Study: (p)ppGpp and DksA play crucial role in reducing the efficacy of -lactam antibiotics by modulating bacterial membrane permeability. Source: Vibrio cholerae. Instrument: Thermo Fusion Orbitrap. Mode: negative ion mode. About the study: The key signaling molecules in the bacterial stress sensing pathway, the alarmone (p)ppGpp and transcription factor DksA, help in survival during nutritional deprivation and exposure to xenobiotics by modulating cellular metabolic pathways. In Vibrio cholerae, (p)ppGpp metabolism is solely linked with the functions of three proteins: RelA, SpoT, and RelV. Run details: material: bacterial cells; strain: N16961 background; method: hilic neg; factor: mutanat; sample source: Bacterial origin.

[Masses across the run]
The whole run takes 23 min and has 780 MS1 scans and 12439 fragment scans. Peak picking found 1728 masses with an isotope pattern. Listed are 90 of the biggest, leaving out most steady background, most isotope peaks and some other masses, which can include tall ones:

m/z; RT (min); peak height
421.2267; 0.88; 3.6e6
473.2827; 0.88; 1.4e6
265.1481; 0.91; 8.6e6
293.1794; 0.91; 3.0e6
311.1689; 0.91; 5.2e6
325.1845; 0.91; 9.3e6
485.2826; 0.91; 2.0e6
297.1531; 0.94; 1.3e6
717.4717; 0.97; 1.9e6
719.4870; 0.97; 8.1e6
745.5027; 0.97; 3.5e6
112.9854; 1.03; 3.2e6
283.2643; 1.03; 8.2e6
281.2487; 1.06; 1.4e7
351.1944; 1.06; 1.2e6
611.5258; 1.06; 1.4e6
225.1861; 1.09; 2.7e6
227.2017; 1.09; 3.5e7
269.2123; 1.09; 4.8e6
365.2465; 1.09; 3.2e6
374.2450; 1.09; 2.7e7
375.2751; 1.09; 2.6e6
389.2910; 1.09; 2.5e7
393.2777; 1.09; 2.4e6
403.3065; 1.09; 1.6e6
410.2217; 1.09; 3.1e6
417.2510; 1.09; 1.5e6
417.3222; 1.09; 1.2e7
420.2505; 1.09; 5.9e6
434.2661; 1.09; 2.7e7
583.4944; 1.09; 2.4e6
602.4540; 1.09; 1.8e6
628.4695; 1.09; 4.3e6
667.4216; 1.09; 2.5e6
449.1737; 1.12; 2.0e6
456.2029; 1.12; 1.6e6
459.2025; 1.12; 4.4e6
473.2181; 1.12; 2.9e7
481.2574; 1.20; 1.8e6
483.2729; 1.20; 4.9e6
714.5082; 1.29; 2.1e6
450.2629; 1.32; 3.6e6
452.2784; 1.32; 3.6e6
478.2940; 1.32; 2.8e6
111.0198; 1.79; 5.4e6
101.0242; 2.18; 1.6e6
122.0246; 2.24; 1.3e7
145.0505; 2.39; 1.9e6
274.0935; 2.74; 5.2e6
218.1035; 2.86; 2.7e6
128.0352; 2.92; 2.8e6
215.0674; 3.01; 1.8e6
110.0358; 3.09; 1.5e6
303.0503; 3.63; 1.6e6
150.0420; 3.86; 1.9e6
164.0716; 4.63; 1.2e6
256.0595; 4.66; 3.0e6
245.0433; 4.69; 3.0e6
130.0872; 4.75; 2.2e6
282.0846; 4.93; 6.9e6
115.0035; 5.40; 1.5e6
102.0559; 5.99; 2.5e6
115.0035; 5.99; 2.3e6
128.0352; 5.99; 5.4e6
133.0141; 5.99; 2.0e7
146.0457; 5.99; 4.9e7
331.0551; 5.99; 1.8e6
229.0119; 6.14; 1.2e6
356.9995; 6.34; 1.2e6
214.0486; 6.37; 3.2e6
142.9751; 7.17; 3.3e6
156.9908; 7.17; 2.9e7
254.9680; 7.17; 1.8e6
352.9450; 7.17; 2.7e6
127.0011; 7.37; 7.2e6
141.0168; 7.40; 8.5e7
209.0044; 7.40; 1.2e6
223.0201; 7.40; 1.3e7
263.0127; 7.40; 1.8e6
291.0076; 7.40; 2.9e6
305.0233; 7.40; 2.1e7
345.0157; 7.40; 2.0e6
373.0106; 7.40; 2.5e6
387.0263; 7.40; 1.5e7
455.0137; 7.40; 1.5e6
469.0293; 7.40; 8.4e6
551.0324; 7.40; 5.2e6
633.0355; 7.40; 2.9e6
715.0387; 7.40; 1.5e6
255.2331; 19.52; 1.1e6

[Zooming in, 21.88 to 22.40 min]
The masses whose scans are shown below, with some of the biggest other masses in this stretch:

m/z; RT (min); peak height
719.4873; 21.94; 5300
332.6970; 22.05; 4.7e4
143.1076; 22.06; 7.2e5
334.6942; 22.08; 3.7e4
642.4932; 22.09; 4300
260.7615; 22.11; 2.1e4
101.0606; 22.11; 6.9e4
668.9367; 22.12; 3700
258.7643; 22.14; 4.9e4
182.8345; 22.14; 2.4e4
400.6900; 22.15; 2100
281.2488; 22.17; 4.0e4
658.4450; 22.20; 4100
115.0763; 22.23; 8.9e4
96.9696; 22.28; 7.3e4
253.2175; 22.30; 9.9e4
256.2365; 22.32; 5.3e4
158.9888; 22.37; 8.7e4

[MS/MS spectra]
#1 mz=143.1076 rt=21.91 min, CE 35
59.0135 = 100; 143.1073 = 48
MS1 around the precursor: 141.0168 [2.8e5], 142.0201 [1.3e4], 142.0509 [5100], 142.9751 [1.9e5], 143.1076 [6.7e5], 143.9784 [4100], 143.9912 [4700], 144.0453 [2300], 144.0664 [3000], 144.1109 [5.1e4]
Likely formula C8H16O2 ([M-H]-, ion C8H15O2-). Estimated probability 0.74.
Possible structures for C8H16O2 [M-H]- (probability):
0.25 Hexyl acetate, CCCCCCOC(C)=O
0.75 none of these
Peak assignments:
143.1073 C8H15O2- (precursor)
59.0135 C2H3O2- loss of C6H12

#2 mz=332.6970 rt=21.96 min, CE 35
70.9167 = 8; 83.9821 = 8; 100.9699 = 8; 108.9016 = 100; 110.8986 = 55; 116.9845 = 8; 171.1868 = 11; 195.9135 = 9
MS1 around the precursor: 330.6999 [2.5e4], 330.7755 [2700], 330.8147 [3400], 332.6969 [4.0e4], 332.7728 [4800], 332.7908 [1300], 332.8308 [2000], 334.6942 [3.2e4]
Reads as inorganic or metal-containing ion. Estimated probability 0.65.

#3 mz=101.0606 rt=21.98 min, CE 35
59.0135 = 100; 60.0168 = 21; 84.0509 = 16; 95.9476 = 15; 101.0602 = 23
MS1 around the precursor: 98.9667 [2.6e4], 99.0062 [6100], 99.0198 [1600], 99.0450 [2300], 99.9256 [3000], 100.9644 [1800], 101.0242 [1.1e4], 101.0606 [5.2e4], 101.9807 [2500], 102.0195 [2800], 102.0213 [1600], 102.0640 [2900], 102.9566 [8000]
Likely formula C5H10O2 ([M-H]-, ion C5H9O2-). A better scan would help confirm this. Estimated probability 0.83.
Peak assignments:
101.0602 C5H9O2- (precursor)
59.0135 C2H3O2- loss of C3H6

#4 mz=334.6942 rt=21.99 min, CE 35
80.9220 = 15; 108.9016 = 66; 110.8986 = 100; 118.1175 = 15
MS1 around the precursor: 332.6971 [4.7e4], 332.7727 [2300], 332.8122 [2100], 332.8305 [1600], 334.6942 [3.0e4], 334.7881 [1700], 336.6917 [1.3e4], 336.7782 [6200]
Reads as inorganic or metal-containing ion. Estimated probability 0.65.

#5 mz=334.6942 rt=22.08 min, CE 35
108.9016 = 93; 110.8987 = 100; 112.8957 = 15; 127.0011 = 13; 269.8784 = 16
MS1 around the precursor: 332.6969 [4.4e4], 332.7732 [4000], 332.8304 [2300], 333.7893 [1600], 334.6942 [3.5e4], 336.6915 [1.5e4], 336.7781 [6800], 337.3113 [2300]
Reads as inorganic or metal-containing ion. Estimated probability 0.80.

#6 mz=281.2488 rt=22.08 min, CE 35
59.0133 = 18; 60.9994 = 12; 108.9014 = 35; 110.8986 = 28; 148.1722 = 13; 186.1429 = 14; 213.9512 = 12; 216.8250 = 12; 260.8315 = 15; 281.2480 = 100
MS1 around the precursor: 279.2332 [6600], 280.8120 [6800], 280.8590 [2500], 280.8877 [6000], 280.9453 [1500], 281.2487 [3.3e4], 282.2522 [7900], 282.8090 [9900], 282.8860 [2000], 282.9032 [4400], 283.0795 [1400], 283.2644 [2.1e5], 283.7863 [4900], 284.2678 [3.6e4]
Tentative composition C18H33O2-. A better scan would help confirm this. Much of the strong signal is not assigned to this ion.

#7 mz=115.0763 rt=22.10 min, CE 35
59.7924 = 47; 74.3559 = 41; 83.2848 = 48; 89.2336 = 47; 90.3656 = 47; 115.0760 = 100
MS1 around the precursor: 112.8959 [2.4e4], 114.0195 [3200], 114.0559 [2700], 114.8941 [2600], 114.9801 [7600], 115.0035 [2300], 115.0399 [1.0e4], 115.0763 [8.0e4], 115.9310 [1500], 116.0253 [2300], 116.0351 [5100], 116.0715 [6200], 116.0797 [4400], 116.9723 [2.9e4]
Tentative composition C6H11O2-. A better scan would help confirm this. Much of the strong signal is not assigned to this ion.

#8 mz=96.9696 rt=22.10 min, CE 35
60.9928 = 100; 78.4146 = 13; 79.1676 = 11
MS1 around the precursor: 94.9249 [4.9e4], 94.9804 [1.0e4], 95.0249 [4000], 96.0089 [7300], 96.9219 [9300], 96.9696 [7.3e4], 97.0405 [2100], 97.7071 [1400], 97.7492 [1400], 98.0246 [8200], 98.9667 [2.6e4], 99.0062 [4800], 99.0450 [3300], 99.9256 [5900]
Tentative composition CH2ClO3-. A better scan would help confirm this. Estimated probability 0.88.
Possible structures (probability):
0.20 Carbonic acid, O=C(O)O as [M+Cl]-
0.09 chloromethanetriol, OC(O)(O)Cl as [M-H]-
0.71 none of these
Peak assignments:
60.9928 CHO3- loss of HCl

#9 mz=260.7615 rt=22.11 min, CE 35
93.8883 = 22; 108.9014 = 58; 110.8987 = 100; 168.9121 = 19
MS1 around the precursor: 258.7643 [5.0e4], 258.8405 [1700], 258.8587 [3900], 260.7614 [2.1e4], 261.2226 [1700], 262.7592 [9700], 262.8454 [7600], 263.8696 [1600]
Reads as inorganic or metal-containing ion. Estimated probability 0.65.

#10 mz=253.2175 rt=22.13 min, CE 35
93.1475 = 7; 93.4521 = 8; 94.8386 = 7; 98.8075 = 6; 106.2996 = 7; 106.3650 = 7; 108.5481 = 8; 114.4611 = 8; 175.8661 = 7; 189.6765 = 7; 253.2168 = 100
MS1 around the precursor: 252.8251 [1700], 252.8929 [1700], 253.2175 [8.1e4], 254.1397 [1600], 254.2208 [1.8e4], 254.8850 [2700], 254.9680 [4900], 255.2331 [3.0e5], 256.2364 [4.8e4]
Tentative composition C16H29O2-. A better scan would help confirm this.

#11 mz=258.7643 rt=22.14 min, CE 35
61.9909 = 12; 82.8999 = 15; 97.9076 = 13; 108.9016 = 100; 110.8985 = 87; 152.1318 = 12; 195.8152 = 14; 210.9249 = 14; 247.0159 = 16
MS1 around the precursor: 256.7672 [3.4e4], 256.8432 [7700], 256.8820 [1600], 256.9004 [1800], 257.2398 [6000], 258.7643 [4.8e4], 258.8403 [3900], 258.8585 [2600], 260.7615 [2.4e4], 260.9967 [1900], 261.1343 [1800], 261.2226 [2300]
Reads as inorganic or metal-containing ion. Estimated probability 0.65.

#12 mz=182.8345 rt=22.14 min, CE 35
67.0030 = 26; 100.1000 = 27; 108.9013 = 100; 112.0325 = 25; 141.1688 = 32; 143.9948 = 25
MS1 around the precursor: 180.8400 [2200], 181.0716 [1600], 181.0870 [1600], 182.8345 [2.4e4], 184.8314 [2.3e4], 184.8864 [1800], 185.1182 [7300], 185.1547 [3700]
Reads as inorganic or metal-containing ion. A better scan would help confirm this. Estimated probability 0.78.

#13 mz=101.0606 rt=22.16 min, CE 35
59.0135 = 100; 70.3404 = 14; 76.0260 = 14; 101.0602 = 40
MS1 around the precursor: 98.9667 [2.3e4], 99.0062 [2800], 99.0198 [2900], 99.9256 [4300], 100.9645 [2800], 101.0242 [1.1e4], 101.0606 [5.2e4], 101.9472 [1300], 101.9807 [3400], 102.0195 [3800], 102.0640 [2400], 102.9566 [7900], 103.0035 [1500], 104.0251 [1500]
Likely formula C5H10O2 ([M-H]-, ion C5H9O2-). A better scan would help confirm this. Estimated probability 0.73.
Peak assignments:
101.0602 C5H9O2- (precursor)
59.0135 C2H3O2- loss of C3H6

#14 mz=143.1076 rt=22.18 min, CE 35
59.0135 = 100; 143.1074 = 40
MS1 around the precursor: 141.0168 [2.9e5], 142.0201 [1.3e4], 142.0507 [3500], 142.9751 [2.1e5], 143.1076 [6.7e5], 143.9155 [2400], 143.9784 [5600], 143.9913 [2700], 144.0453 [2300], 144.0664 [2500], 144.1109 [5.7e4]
Likely formula C8H16O2 ([M-H]-, ion C8H15O2-). A better scan would help confirm this. Estimated probability 0.85.
Possible structures for C8H16O2 [M-H]- (probability):
0.22 Hexyl acetate, CCCCCCOC(C)=O
0.78 none of these
Peak assignments:
143.1074 C8H15O2- (precursor)
59.0135 C2H3O2- loss of C6H12

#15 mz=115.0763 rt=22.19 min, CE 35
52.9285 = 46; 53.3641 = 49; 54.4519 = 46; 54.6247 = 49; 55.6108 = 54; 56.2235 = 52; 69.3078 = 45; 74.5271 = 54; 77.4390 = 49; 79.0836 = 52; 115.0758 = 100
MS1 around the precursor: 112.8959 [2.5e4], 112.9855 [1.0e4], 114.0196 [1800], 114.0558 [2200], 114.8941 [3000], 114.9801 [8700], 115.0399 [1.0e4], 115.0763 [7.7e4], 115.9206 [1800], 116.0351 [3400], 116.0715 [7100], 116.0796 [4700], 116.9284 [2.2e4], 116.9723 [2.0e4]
Tentative composition C6H11O2-. A better scan would help confirm this. Much of the strong signal is not assigned to this ion.

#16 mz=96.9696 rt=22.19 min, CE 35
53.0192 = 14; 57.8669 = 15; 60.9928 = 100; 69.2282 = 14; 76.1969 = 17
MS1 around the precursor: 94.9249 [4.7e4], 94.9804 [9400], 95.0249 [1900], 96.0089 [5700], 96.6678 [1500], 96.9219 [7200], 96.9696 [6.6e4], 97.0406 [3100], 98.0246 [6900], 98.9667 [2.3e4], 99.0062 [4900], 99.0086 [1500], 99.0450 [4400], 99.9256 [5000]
Tentative composition CH2ClO3-. A better scan would help confirm this. Estimated probability 0.88.
Possible structures (probability):
0.20 Carbonic acid, O=C(O)O as [M+Cl]-
0.09 chloromethanetriol, OC(O)(O)Cl as [M-H]-
0.71 none of these
Peak assignments:
60.9928 CHO3- loss of HCl

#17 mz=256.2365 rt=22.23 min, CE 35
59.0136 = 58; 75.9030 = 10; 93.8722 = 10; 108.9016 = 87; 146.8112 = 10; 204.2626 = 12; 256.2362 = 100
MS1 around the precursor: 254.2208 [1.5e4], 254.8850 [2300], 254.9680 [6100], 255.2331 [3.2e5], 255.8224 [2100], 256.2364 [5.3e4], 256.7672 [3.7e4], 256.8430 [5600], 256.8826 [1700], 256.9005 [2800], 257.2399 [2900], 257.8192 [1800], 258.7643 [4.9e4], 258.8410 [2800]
Ion formula C16H31O2-; adduct and structure open. What was isolated is the M+1 isotope of that ion.

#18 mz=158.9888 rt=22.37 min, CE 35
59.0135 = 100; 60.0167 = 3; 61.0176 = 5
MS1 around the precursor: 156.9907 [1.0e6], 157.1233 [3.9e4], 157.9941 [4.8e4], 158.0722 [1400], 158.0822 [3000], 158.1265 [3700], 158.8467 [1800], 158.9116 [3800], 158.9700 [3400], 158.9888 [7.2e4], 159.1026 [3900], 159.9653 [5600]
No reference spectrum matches. Formula candidates: C3H8ClO3S-, score 0.11.

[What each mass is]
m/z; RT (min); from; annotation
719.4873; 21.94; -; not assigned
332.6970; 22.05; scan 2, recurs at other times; probably an inorganic or metal-containing ion (perhaps background, or a peak's tail)
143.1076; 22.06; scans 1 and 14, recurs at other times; probably C8H16O2 [M-H]- (perhaps background, or a peak's tail)
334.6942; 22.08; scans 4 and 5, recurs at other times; probably an inorganic or metal-containing ion (perhaps background, or a peak's tail)
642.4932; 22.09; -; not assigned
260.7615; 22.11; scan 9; probably an inorganic or metal-containing ion
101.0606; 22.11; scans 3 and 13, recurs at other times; probably C5H10O2 [M-H]- (perhaps background, or a peak's tail)
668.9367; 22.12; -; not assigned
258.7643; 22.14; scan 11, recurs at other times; probably an inorganic or metal-containing ion (perhaps background, or a peak's tail)
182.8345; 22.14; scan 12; probably an inorganic or metal-containing ion
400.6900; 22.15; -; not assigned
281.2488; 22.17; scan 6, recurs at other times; tentatively C18H33O2- (the spectrum may be mixed) (perhaps background, or a peak's tail)
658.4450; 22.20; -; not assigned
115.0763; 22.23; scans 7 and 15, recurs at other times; tentatively C6H11O2- (the spectrum may be mixed) (perhaps background, or a peak's tail)
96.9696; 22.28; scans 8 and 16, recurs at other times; tentatively CH2ClO3- (perhaps background, or a peak's tail)
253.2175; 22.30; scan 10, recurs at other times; tentatively C16H29O2- (perhaps background, or a peak's tail)
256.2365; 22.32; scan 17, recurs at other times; perhaps an isotope peak of C16H31O2- (perhaps background, or a peak's tail)
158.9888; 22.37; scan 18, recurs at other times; not assigned (perhaps background, or a peak's tail)